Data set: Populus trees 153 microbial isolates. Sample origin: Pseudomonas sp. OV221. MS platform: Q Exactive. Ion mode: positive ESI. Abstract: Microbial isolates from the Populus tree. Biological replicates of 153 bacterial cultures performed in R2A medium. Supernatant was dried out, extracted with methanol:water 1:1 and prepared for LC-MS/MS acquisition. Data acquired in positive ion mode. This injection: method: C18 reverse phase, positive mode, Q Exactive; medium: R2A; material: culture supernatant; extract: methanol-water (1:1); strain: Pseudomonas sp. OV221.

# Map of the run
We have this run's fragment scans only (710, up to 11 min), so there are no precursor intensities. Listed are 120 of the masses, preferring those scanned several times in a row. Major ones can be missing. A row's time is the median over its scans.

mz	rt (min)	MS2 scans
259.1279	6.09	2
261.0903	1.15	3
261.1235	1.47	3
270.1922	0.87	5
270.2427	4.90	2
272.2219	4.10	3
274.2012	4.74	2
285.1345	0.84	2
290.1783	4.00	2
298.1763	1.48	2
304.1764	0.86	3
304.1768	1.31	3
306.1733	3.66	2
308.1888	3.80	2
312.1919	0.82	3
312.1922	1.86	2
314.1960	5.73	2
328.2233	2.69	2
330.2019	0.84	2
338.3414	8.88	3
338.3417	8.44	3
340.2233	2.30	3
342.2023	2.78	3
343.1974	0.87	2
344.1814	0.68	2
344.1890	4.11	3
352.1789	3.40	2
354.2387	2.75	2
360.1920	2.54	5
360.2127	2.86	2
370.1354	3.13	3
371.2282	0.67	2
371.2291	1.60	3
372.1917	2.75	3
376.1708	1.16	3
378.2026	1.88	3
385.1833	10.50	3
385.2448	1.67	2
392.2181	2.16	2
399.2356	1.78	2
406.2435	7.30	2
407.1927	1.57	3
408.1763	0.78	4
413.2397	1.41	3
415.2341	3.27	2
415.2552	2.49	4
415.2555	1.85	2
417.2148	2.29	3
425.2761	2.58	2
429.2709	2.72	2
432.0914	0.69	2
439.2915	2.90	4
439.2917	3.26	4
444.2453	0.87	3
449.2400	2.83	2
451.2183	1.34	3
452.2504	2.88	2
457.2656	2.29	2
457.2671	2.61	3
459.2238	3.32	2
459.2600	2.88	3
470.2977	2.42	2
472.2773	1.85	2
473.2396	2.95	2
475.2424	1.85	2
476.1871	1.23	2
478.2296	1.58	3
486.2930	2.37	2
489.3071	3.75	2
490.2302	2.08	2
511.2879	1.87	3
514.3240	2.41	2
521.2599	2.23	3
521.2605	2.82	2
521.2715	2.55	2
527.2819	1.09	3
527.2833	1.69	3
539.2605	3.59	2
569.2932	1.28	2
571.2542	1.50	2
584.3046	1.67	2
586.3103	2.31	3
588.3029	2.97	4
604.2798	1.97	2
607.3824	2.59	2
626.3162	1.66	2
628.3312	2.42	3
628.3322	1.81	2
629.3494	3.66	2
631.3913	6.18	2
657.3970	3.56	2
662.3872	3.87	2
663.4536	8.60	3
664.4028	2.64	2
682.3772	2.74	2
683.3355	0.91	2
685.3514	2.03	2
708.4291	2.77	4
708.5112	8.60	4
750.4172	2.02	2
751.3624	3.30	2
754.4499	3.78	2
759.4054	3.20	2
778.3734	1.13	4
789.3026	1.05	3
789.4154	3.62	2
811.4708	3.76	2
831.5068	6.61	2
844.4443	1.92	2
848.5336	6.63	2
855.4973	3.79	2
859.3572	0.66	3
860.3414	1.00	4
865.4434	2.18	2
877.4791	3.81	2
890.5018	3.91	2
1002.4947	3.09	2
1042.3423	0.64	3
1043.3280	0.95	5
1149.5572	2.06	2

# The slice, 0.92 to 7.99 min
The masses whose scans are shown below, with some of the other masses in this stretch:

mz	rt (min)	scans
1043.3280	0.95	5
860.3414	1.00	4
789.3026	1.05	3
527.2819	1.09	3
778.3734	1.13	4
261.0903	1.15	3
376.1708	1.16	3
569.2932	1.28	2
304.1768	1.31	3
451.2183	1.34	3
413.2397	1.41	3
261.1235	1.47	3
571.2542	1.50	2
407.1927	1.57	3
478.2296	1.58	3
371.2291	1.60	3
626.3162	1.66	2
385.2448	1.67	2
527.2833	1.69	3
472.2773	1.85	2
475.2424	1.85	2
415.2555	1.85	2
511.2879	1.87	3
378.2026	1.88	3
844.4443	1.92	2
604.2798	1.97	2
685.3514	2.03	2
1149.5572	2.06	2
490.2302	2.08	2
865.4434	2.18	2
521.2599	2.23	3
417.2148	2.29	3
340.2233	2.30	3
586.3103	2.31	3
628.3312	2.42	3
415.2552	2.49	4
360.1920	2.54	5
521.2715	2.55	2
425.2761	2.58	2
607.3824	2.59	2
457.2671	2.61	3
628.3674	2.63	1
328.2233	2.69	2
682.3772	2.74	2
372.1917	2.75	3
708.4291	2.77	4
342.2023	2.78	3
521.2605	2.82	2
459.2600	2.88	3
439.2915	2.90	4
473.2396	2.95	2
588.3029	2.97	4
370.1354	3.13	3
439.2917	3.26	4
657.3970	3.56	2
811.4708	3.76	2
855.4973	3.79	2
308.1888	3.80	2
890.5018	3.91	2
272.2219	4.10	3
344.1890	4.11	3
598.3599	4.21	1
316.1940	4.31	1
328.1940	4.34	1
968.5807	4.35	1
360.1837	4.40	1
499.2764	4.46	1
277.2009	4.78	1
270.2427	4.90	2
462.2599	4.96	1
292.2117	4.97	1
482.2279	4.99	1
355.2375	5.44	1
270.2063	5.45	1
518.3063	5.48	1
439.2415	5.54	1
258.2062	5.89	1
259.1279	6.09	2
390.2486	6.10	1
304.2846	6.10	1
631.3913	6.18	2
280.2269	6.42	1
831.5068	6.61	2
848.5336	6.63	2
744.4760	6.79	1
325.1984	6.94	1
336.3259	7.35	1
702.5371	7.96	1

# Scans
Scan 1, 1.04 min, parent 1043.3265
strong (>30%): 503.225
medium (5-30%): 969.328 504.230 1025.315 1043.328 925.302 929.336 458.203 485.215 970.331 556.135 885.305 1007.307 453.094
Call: Precursor loses H2O to 1025.315, C2H2O3 to 969.328. No formula scored well. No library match.

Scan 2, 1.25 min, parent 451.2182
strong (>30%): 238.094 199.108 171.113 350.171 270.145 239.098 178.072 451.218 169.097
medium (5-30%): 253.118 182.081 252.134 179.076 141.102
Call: C21H31N4O7+; most likely C21H30N4O7 as [M+H]+. No structure assigned. Estimated probability 0.99. Class: Polypeptides.
Peaks: 141.102 C7H13N2O+ | 169.097 C8H13N2O2+ | 171.113 C8H15N2O2+ | 182.081 C9H12NO3+ | 199.108 C9H15N2O3+ | 252.134 C12H18N3O3+ | 253.118 C12H17N2O4+ | 270.145 C12H20N3O4+ | 350.171 C17H24N3O5+ | 451.218 C21H31N4O7+ precursor
Structure candidates for C21H30N4O7 [M+H]+, most likely first: 0.16 CC(NC(=O)C1CCCN1C(=O)C(N)C(C)O)C(=O)NC(Cc1ccc(O)cc1)C(=O)O (in silico) | 0.84 other

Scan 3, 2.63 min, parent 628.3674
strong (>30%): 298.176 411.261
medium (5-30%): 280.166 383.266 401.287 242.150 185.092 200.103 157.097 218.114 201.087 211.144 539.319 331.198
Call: By mass alone: 157.097 C7H13N2O2+. No formula scored well. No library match.

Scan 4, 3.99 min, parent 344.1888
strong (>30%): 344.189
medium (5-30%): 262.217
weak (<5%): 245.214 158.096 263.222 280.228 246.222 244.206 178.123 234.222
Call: Tentative formulas, best first: C17H30NO4S+ 0.80. Top candidate: [M+H]+ of C17H29NO4S. If C17H30NO4S+: assigned product ions: 280.228 C17H30NO2+, 262.217 C17H28NO+, 246.222 C17H28N+, 158.096 C11H12N+. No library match.

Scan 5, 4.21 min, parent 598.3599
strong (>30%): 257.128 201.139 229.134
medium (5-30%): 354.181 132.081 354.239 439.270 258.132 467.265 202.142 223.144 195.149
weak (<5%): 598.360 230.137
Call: C32H48N5O6+; most likely C32H47N5O6 as [M+H]+. No structure assigned. Estimated probability 0.79. Class: Carboxylic acids and derivatives.
Peaks: 132.081 C9H10N+ | 195.149 C11H19N2O+ | 201.139 C13H17N2+ | 223.144 C12H19N2O2+ | 229.134 C14H17N2O+ | 257.128 C15H17N2O2+ | 354.181 C20H24N3O3+ | 354.239 C18H32N3O4+ | 439.270 C25H35N4O3+ | 467.265 C26H35N4O4+ | 598.360 C32H48N5O6+ precursor

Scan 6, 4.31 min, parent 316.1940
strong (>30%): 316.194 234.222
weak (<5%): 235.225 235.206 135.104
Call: Tentative formulas, best first: C16H30NO3S+ 0.73. Top candidate: [M+H]+ of C16H29NO3S. If C16H30NO3S+: assigned product ions: 235.206 C16H27O+, 234.222 C16H28N+. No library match.

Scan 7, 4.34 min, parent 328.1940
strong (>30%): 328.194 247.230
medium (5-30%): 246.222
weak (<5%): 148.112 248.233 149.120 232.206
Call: Tentative formulas, best first: C17H30NO3S+ 0.87. Top candidate: [M+H]+ of C17H29NO3S. If C17H30NO3S+: peaks explained: 246.222 C17H28N+, 232.206 C16H26N+, 148.112 C10H14N+. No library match.

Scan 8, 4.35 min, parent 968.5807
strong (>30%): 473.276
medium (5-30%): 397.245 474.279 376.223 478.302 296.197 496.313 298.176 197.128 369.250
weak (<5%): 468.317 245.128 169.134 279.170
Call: [M+H]+ of C49H77N9O11; a weak lead is CC(C)CC(NC(=O)C(Cc1ccccc1)NC(=O)C1CCCN1C(=O)C1CCCN1C(=O)C(NC(=O)C(NC(=O)C(NC(=O)C1CCCN1C(=O)C(N)C(C)O)C(C)C)C(C)C)C(C)C)C(=O)O or something close to it. Estimated probability 0.51. Class: Polypeptides.
Peaks: 169.134 C9H17N2O+ | 197.128 C10H17N2O2+ | 245.128 C14H17N2O2+ | 279.170 C15H23N2O3+ | 296.197 C15H26N3O3+ | 298.176 C14H24N3O4+ | 376.223 C20H30N3O4+
Structure candidates for C49H77N9O11 [M+H]+, most likely first: 0.38 CC(C)CC(NC(=O)C(Cc1ccccc1)NC(=O)C1CCCN1C(=O)C1CCCN1C(=O)C(NC(=O)C(NC(=O)C(NC(=O)C1CCCN1C(=O)C(N)C(C)O)C(C)C)C(C)C)C(C)C)C(=O)O | 0.62 other

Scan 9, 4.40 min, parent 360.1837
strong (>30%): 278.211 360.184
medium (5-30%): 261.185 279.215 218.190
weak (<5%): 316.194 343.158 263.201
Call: Level 4: C17H29NO5S | [M+H]+.
Peaks: 218.190 C15H24N+ | 261.185 C17H25O2+ | 263.201 C17H27O2+ (H3NO3S lost) | 278.211 C17H28NO2+ (H2O3S lost) | 316.194 C16H30NO3S+ (CO2 lost) | 343.158 C17H27O5S+ (NH3 lost) | 360.184 C17H30NO5S+ precursor

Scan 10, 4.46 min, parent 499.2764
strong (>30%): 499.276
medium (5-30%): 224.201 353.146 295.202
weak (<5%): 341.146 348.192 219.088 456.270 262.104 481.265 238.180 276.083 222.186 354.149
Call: Precursor loses H2O to 481.265, HNCO to 456.270. Tentative formulas, best first: C23H39N4O8+ 0.70. Top candidate: [M+H]+ of C23H38N4O8. If C23H39N4O8+: fragment formulas: 481.265 C23H37N4O7+, 456.270 C22H38N3O7+, 353.146 C15H21N4O6+, 348.192 C18H26N3O4+, 341.146 C14H21N4O6+, 295.202 C16H27N2O3+, 276.083 C9H14N3O7+, 262.104 C9H16N3O6+, 238.180 C14H24NO2+, 224.201 C14H26NO+, 222.186 C14H24NO+, 219.088 C10H11N4O2+. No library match.

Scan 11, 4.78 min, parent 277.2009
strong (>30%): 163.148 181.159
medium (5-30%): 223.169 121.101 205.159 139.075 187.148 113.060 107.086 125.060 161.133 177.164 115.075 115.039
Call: C14H29O5+; most likely C14H28O5 as [M+H]+. No structure assigned. Estimated probability 1.00.
Peaks: 107.086 C8H11+ | 113.060 C6H9O2+ | 115.039 C5H7O3+ | 115.075 C6H11O2+ | 121.101 C9H13+ | 125.060 C7H9O2+ | 139.075 C8H11O2+ | 161.133 C12H17+ | 163.148 C12H19+ | 177.164 C13H21+ | 181.159 C12H21O+ | 187.148 C14H19+ | 205.159 C14H21O+ | 223.169 C14H23O2+ (3 H2O lost)

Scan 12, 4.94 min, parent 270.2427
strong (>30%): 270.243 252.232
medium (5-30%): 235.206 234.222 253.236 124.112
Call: C16H32NO2+; most likely C16H31NO2 as [M+H]+. No structure assigned. Estimated probability 0.87.
Peaks: 124.112 C8H14N+ | 234.222 C16H28N+ (2 H2O lost) | 235.206 C16H27O+ (H2O + NH3 lost) | 252.232 C16H30NO+ (H2O lost) | 270.243 C16H32NO2+ precursor
Structure candidates for C16H31NO2 [M+H]+, most likely first: 0.12 CCCCCCCC1CC(O)CC2(CCCCN2)O1 (in silico) | 0.88 other

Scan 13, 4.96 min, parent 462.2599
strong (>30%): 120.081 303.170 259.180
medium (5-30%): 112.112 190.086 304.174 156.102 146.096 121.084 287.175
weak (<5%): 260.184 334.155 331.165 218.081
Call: C24H36N3O6+; most likely C24H35N3O6 as [M+H]+. No structure assigned. Estimated probability 0.87. Class: Carboxylic acids and derivatives.
Peaks: 112.112 C7H14N+ | 120.081 C8H10N+ | 146.096 C10H12N+ | 156.102 C8H14NO2+ | 190.086 C11H12NO2+ | 218.081 C12H12NO3+ | 259.180 C16H23N2O+ | 287.175 C17H23N2O2+ | 303.170 C17H23N2O3+ | 331.165 C18H23N2O4+

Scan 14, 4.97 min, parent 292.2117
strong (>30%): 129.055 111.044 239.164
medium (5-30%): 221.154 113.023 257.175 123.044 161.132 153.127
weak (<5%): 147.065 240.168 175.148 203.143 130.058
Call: C14H30NO5+; most likely C14H26O5 as [M+NH4]+. No structure assigned. Estimated probability 0.99.
Peaks: 111.044 C6H7O2+ | 113.023 C5H5O3+ | 123.044 C7H7O2+ | 129.055 C6H9O3+ | 147.065 C6H11O4+ | 153.127 C10H17O+ | 161.132 C12H17+ | 221.154 C14H21O2+ | 239.164 C14H23O3+ (2 H2O + NH3 lost) | 257.175 C14H25O4+ (H2O + NH3 lost)

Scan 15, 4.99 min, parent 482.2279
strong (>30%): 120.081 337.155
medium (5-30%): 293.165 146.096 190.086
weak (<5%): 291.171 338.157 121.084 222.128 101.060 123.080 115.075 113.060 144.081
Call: C26H32N3O6+; most likely C26H31N3O6 as [M+H]+. No structure assigned. Estimated probability 0.87.
Peaks: 120.081 C8H10N+ | 146.096 C10H12N+ | 190.086 C11H12NO2+ | 291.171 C16H23N2O3+ | 293.165 C19H21N2O+ | 337.155 C20H21N2O3+

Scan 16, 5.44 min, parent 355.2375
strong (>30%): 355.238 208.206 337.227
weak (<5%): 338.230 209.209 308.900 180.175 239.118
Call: Composition C22H31N2O2+; not identified further. Estimated probability 0.95.
Peaks: 208.206 C14H26N+ | 337.227 C22H29N2O+ (H2O lost) | 355.238 C22H31N2O2+ precursor

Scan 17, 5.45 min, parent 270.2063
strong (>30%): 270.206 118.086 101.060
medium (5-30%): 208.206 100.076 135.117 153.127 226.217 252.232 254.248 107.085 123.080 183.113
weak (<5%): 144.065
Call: C15H28NO3+; most likely C15H27NO3 as [M+H]+. No structure assigned. Estimated probability 0.72.
Peaks: 100.076 C5H10NO+ | 101.060 C5H9O2+ | 107.085 C8H11+ | 118.086 C5H12NO2+ | 123.080 C8H11O+ | 135.117 C10H15+ | 144.065 C6H10NO3+ | 153.127 C10H17O+ | 208.206 C14H26N+ (CH2O3 lost) | 226.217 C14H28NO+ (CO2 lost) | 270.206 C15H28NO3+ precursor

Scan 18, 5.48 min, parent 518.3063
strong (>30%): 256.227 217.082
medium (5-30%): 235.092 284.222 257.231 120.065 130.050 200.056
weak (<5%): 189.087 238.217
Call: C24H44N3O9+; most likely C24H43N3O9 as [M+H]+. No structure assigned. Estimated probability 0.98.
Peaks: 120.065 C4H10NO3+ | 130.050 C5H8NO3+ | 189.087 C7H13N2O4+ | 200.056 C8H10NO5+ | 217.082 C8H13N2O5+ | 235.092 C8H15N2O6+ | 256.227 C15H30NO2+ | 284.222 C16H30NO3+
Structure candidates for C24H43N3O9 [M+H]+, most likely first: 0.07 CCCCCCCC(O)CC(=O)NC(C(=O)NC(CC(=O)O)C(=O)NC(C(=O)O)C(C)O)C(C)CC (in silico) | 0.03 CCCCCCCC(O)CC(=O)NC(CC(C)C)C(=O)NC(CC(=O)O)C(=O)NC(C(=O)O)C(C)O (in silico) | 0.90 other

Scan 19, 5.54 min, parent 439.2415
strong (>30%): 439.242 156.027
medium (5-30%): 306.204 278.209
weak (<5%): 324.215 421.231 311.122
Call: C20H36N2NaO7+; most likely C20H36N2O7 as [M+Na]+. No structure assigned. Estimated probability 0.99. Class: Carboxylic acids and derivatives.
Peaks: 156.027 C4H7NNaO4+ | 278.209 C15H29NNaO2+ | 306.204 C16H29NNaO3+ | 324.215 C16H31NNaO4+ | 421.231 C20H34N2NaO6+ (H2O lost) | 439.242 C20H36N2NaO7+ precursor
Structure candidates for C20H36N2O7 [M+Na]+, most likely first: 0.06 CCCCCCCC(O)CC(=O)NC(CC(C)C)C(=O)NC(CC(=O)O)C(=O)O (in silico) | 0.05 CCCCCCCC(O)CC(=O)NC(C(=O)NC(CC(=O)O)C(=O)O)C(C)CC (in silico) | 0.89 other

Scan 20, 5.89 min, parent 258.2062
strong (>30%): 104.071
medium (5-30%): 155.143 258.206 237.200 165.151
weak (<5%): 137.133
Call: C14H28NO3+; most likely C14H27NO3 as [M+H]+. No structure assigned. Estimated probability 0.75.
Peaks: 104.071 C4H10NO2+ | 155.143 C10H19O+ | 258.206 C14H28NO3+ precursor

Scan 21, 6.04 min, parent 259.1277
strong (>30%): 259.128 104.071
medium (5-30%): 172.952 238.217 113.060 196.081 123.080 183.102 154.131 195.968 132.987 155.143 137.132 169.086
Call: By mass alone: 123.080 C8H11O+, 113.060 C6H9O2+, 104.071 C4H10NO2+. No formula scored well. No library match.

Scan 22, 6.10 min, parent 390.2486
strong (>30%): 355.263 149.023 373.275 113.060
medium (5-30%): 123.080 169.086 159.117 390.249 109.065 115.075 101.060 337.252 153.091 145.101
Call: C19H36NO7+; most likely C19H32O7 as [M+NH4]+. No structure assigned. A better scan would help confirm this. Estimated probability 0.74.
Peaks: 101.060 C5H9O2+ | 109.065 C7H9O+ | 113.060 C6H9O2+ | 115.075 C6H11O2+ | 123.080 C8H11O+ | 145.101 C11H13+ | 149.023 C8H5O3+ | 153.091 C9H13O2+ | 159.117 C12H15+ | 169.086 C9H13O3+ | 390.249 C19H36NO7+ precursor

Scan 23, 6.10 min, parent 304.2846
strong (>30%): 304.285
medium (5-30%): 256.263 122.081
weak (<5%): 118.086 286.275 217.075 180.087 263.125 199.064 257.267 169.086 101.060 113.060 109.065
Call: [M+H]+ of C17H37NO3; a weak lead is N,N-bis(2-hydroxyethyl)tridecan-1-amine oxide, CCCCCCCCCCCCC[N+]([O-])(CCO)CCO or something close to it. Estimated probability 0.66. Class: Organonitrogen compounds.
Peaks: 101.060 C5H9O2+ | 109.065 C7H9O+ | 113.060 C6H9O2+ | 118.086 C5H12NO2+ | 122.081 C4H12NO3+ | 256.263 C16H34NO+ (CH4O2 lost) | 286.275 C17H36NO2+ (H2O lost) | 304.285 C17H38NO3+ precursor

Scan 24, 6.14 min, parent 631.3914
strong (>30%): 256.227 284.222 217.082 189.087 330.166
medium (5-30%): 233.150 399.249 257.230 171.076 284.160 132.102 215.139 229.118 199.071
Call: C30H55N4O10+; most likely C30H54N4O10 as [M+H]+. No structure assigned. Estimated probability 0.99.
Peaks: 132.102 C6H14NO2+ | 171.076 C7H11N2O3+ | 189.087 C7H13N2O4+ | 199.071 C8H11N2O4+ | 215.139 C10H19N2O3+ | 217.082 C8H13N2O5+ | 229.118 C10H17N2O4+ | 233.150 C10H21N2O4+ | 256.227 C15H30NO2+ | 284.160 C13H22N3O4+ | 284.222 C16H30NO3+ | 330.166 C14H24N3O6+ | 399.249 C20H35N2O6+

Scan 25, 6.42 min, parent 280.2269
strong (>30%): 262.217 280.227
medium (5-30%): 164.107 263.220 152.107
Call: C17H30NO2+; most likely C17H29NO2 as [M+H]+. No structure assigned. Estimated probability 0.78.
Peaks: 152.107 C9H14NO+ | 164.107 C10H14NO+ | 262.217 C17H28NO+ (H2O lost) | 280.227 C17H30NO2+ precursor

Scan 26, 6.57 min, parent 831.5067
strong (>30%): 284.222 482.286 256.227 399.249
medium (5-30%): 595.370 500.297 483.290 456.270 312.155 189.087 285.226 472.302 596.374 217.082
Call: Best ion formula, uncertain: C39H71N6O13+. Estimated probability 0.67.
Peaks: 189.087 C7H13N2O4+ | 217.082 C8H13N2O5+ | 256.227 C15H30NO2+ | 284.222 C16H30NO3+ | 312.155 C14H22N3O5+ | 472.302 C23H42N3O7+ | 482.286 C24H40N3O7+ | 500.297 C24H42N3O8+

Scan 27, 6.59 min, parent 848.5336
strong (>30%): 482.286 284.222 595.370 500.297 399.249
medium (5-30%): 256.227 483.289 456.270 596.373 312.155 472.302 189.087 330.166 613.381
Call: Best ion formula, uncertain: C39H74N7O13+. Estimated probability 0.64.
Peaks: 189.087 C7H13N2O4+ | 256.227 C15H30NO2+ | 284.222 C16H30NO3+ | 312.155 C14H22N3O5+ | 330.166 C14H24N3O6+ | 399.249 C20H35N2O6+ | 472.302 C23H42N3O7+ | 482.286 C24H40N3O7+ | 500.297 C24H42N3O8+

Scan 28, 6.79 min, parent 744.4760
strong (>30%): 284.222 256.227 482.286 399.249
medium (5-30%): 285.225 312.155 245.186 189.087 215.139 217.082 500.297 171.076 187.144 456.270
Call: C36H66N5O11+; most likely C36H65N5O11 as [M+H]+. No structure assigned. Estimated probability 0.85.
Peaks: 171.076 C7H11N2O3+ | 187.144 C9H19N2O2+ | 189.087 C7H13N2O4+ | 215.139 C10H19N2O3+ | 217.082 C8H13N2O5+ | 245.186 C12H25N2O3+ | 256.227 C15H30NO2+ | 284.222 C16H30NO3+ | 312.155 C14H22N3O5+ | 399.249 C20H35N2O6+ | 456.270 C22H38N3O7+ | 482.286 C24H40N3O7+ | 500.297 C24H42N3O8+

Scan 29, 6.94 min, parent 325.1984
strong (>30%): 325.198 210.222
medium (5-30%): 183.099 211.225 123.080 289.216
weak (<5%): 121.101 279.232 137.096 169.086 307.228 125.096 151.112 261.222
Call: C16H30NaO5+; most likely C16H30O5 as [M+Na]+. No structure assigned.

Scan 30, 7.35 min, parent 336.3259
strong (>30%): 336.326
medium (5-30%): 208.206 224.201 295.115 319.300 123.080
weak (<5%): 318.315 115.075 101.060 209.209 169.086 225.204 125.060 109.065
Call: C22H42NO+; most likely C22H41NO as [M+H]+. No structure assigned. Estimated probability 0.94.
Peaks: 109.065 C7H9O+ | 123.080 C8H11O+ | 208.206 C14H26N+ | 224.201 C14H26NO+ | 318.315 C22H40N+ (H2O lost) | 319.300 C22H39O+ (NH3 lost) | 336.326 C22H42NO+ precursor

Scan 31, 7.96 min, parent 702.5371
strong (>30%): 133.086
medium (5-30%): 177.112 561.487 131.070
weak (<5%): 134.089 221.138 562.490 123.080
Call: C35H76NO12+; most likely C35H72O12 as [M+NH4]+. No structure assigned. Estimated probability 0.93. Class: Organooxygen compounds.
Peaks: 131.070 C6H11O3+ | 133.086 C6H13O3+ | 177.112 C8H17O4+ | 221.138 C10H21O5+
Structure candidates for C35H72O12 [M+NH4]+, most likely first: 0.26 CCCCCCCCCCCCCOCCOCCOCCOCCOCCOCCOCCOCCOCCOCCOCCO | 0.11 CC(C)CCCCCCCCCCOCCOCCOCCOCCOCCOCCOCCOCCOCCOCCOCCO | 0.63 other

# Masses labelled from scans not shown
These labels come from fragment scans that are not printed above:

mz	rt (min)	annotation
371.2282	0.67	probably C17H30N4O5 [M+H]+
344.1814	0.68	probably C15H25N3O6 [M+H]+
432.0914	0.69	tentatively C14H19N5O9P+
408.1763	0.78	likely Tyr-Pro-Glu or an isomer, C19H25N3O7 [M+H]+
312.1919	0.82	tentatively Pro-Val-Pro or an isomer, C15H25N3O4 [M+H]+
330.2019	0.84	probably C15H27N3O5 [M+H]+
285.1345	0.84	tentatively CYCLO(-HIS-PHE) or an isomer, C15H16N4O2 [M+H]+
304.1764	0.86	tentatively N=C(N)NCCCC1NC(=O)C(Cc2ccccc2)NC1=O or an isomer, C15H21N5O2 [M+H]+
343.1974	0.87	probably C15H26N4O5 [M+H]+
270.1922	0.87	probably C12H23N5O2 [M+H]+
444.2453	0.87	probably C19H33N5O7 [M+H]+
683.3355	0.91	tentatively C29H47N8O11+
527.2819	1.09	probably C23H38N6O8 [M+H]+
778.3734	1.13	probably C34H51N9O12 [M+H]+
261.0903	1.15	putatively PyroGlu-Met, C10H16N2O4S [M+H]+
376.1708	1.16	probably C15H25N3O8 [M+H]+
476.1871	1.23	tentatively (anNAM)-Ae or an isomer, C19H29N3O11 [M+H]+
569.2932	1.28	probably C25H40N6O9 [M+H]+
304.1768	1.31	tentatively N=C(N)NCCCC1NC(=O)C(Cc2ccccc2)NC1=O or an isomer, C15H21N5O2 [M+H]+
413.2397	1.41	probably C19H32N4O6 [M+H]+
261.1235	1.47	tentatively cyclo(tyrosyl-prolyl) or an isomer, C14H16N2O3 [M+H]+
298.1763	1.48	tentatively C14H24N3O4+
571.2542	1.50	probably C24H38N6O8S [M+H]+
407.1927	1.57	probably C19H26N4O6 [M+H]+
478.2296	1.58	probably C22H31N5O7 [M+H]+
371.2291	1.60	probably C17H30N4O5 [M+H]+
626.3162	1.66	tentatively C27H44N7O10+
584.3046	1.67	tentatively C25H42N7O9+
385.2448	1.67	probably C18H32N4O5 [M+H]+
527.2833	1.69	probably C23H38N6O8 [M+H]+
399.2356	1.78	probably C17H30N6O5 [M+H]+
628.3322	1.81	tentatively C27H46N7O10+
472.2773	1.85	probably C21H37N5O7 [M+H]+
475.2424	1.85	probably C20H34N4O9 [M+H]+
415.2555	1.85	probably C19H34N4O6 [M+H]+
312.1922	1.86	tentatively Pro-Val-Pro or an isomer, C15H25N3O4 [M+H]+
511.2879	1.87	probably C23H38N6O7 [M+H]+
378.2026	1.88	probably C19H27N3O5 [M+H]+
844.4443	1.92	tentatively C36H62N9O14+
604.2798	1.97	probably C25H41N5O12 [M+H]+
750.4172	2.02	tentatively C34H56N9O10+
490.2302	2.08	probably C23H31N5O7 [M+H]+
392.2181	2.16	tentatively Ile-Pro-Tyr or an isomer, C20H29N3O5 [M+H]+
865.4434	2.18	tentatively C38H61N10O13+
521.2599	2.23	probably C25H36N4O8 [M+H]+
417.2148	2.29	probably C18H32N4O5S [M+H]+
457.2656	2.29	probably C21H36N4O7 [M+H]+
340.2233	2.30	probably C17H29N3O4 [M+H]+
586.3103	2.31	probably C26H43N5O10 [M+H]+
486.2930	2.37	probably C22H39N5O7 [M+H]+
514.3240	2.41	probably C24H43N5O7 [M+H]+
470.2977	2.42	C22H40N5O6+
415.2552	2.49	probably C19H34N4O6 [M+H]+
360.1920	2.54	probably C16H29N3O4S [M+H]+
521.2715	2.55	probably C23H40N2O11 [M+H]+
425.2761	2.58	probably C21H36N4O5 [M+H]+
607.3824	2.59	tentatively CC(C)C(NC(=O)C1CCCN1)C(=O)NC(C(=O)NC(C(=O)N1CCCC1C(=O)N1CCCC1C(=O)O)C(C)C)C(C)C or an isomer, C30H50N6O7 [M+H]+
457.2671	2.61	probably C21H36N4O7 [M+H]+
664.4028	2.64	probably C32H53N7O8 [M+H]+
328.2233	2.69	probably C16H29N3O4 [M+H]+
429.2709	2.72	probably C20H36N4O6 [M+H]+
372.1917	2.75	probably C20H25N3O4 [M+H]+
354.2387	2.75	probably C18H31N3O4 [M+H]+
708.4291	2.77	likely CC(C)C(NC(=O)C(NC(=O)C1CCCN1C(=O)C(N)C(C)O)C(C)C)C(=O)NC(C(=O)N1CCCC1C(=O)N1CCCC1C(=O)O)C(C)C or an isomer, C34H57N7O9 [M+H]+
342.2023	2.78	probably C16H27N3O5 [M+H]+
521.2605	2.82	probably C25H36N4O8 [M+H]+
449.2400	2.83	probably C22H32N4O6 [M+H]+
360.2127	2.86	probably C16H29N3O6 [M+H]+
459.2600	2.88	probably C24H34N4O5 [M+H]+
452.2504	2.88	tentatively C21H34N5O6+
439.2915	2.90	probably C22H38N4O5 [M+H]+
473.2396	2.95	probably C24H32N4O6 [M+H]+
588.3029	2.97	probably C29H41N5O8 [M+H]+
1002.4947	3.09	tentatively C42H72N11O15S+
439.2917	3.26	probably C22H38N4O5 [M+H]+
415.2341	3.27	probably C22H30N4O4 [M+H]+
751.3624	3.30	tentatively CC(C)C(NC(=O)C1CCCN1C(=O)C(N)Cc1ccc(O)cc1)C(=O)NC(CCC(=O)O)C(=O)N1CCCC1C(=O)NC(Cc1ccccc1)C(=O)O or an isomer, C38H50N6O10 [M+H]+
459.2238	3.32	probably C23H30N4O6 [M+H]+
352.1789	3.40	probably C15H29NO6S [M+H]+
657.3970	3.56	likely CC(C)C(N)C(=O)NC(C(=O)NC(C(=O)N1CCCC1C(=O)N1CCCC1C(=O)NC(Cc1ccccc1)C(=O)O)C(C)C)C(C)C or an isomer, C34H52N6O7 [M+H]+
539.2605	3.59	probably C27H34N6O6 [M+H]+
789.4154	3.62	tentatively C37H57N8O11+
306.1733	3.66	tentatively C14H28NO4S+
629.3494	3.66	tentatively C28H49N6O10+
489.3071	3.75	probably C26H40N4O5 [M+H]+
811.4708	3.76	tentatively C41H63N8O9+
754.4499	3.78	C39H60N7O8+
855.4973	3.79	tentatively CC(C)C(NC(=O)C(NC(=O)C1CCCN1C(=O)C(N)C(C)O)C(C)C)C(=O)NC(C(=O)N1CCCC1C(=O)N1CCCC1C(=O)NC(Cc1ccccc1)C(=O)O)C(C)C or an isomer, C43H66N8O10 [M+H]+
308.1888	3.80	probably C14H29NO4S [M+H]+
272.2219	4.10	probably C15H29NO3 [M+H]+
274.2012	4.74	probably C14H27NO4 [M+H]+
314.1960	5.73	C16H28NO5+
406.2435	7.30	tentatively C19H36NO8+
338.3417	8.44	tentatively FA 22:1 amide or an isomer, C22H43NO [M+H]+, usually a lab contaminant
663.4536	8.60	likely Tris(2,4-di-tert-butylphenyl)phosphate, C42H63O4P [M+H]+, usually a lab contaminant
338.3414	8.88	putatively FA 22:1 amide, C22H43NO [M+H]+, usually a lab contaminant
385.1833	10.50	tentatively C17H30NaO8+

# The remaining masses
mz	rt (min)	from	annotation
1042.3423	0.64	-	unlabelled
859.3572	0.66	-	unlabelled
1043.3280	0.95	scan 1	unlabelled
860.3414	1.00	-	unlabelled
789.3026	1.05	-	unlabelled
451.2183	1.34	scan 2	probably C21H30N4O7 [M+H]+
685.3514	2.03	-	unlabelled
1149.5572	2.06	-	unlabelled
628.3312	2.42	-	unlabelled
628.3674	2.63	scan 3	unlabelled
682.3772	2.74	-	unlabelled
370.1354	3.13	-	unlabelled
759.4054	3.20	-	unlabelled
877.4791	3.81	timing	probably [M+Na]+ of the molecule that gives 855.4973 (C43H66N8O10)
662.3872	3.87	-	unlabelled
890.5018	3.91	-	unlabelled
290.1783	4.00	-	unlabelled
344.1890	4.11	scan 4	unlabelled
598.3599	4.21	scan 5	probably C32H47N5O6 [M+H]+
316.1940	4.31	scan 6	unlabelled
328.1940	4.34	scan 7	unlabelled
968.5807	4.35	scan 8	tentatively CC(C)CC(NC(=O)C(Cc1ccccc1)NC(=O)C1CCCN1C(=O)C1CCCN1C(=O)C(NC(=O)C(NC(=O)C(NC(=O)C1CCCN1C(=O)C(N)C(C)O)C(C)C)C(C)C)C(C)C)C(=O)O or an isomer, C49H77N9O11 [M+H]+
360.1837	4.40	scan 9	probably C17H29NO5S [M+H]+
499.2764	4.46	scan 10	unlabelled
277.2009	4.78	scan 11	probably C14H28O5 [M+H]+
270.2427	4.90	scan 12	probably C16H31NO2 [M+H]+
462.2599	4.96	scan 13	probably C24H35N3O6 [M+H]+
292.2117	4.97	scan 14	probably C14H26O5 [M+NH4]+
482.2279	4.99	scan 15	probably C26H31N3O6 [M+H]+
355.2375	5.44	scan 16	C22H31N2O2+
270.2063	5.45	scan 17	probably C15H27NO3 [M+H]+
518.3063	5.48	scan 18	probably C24H43N3O9 [M+H]+
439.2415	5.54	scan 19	probably C20H36N2O7 [M+Na]+
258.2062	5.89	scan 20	probably C14H27NO3 [M+H]+
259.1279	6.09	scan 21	unlabelled
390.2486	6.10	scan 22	probably C19H32O7 [M+NH4]+
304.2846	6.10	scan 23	tentatively N,N-bis(2-hydroxyethyl)tridecan-1-amine oxide or an isomer, C17H37NO3 [M+H]+, usually a lab contaminant
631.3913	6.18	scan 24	probably C30H54N4O10 [M+H]+
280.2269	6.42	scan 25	probably C17H29NO2 [M+H]+
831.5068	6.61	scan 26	tentatively C39H71N6O13+
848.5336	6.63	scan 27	tentatively C39H74N7O13+
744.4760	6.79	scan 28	probably C36H65N5O11 [M+H]+
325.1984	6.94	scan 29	probably C16H30O5 [M+Na]+
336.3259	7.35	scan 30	probably C22H41NO [M+H]+
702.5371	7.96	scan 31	probably C35H72O12 [M+NH4]+
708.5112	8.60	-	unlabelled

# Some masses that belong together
- At 3.79 min, 2 masses probably come from one molecule, tentatively CC(C)C(NC(=O)C(NC(=O)C1CCCN1C(=O)C(N)C(C)O)C(C)C)C(=O)NC(C(=O)N1CCCC1C(=O)N1CCCC1C(=O)NC(Cc1ccccc1)C(=O)O)C(C)C or an isomer (C43H66N8O10): 855.4973 [M+H]+ and 877.4791 [M+Na]+.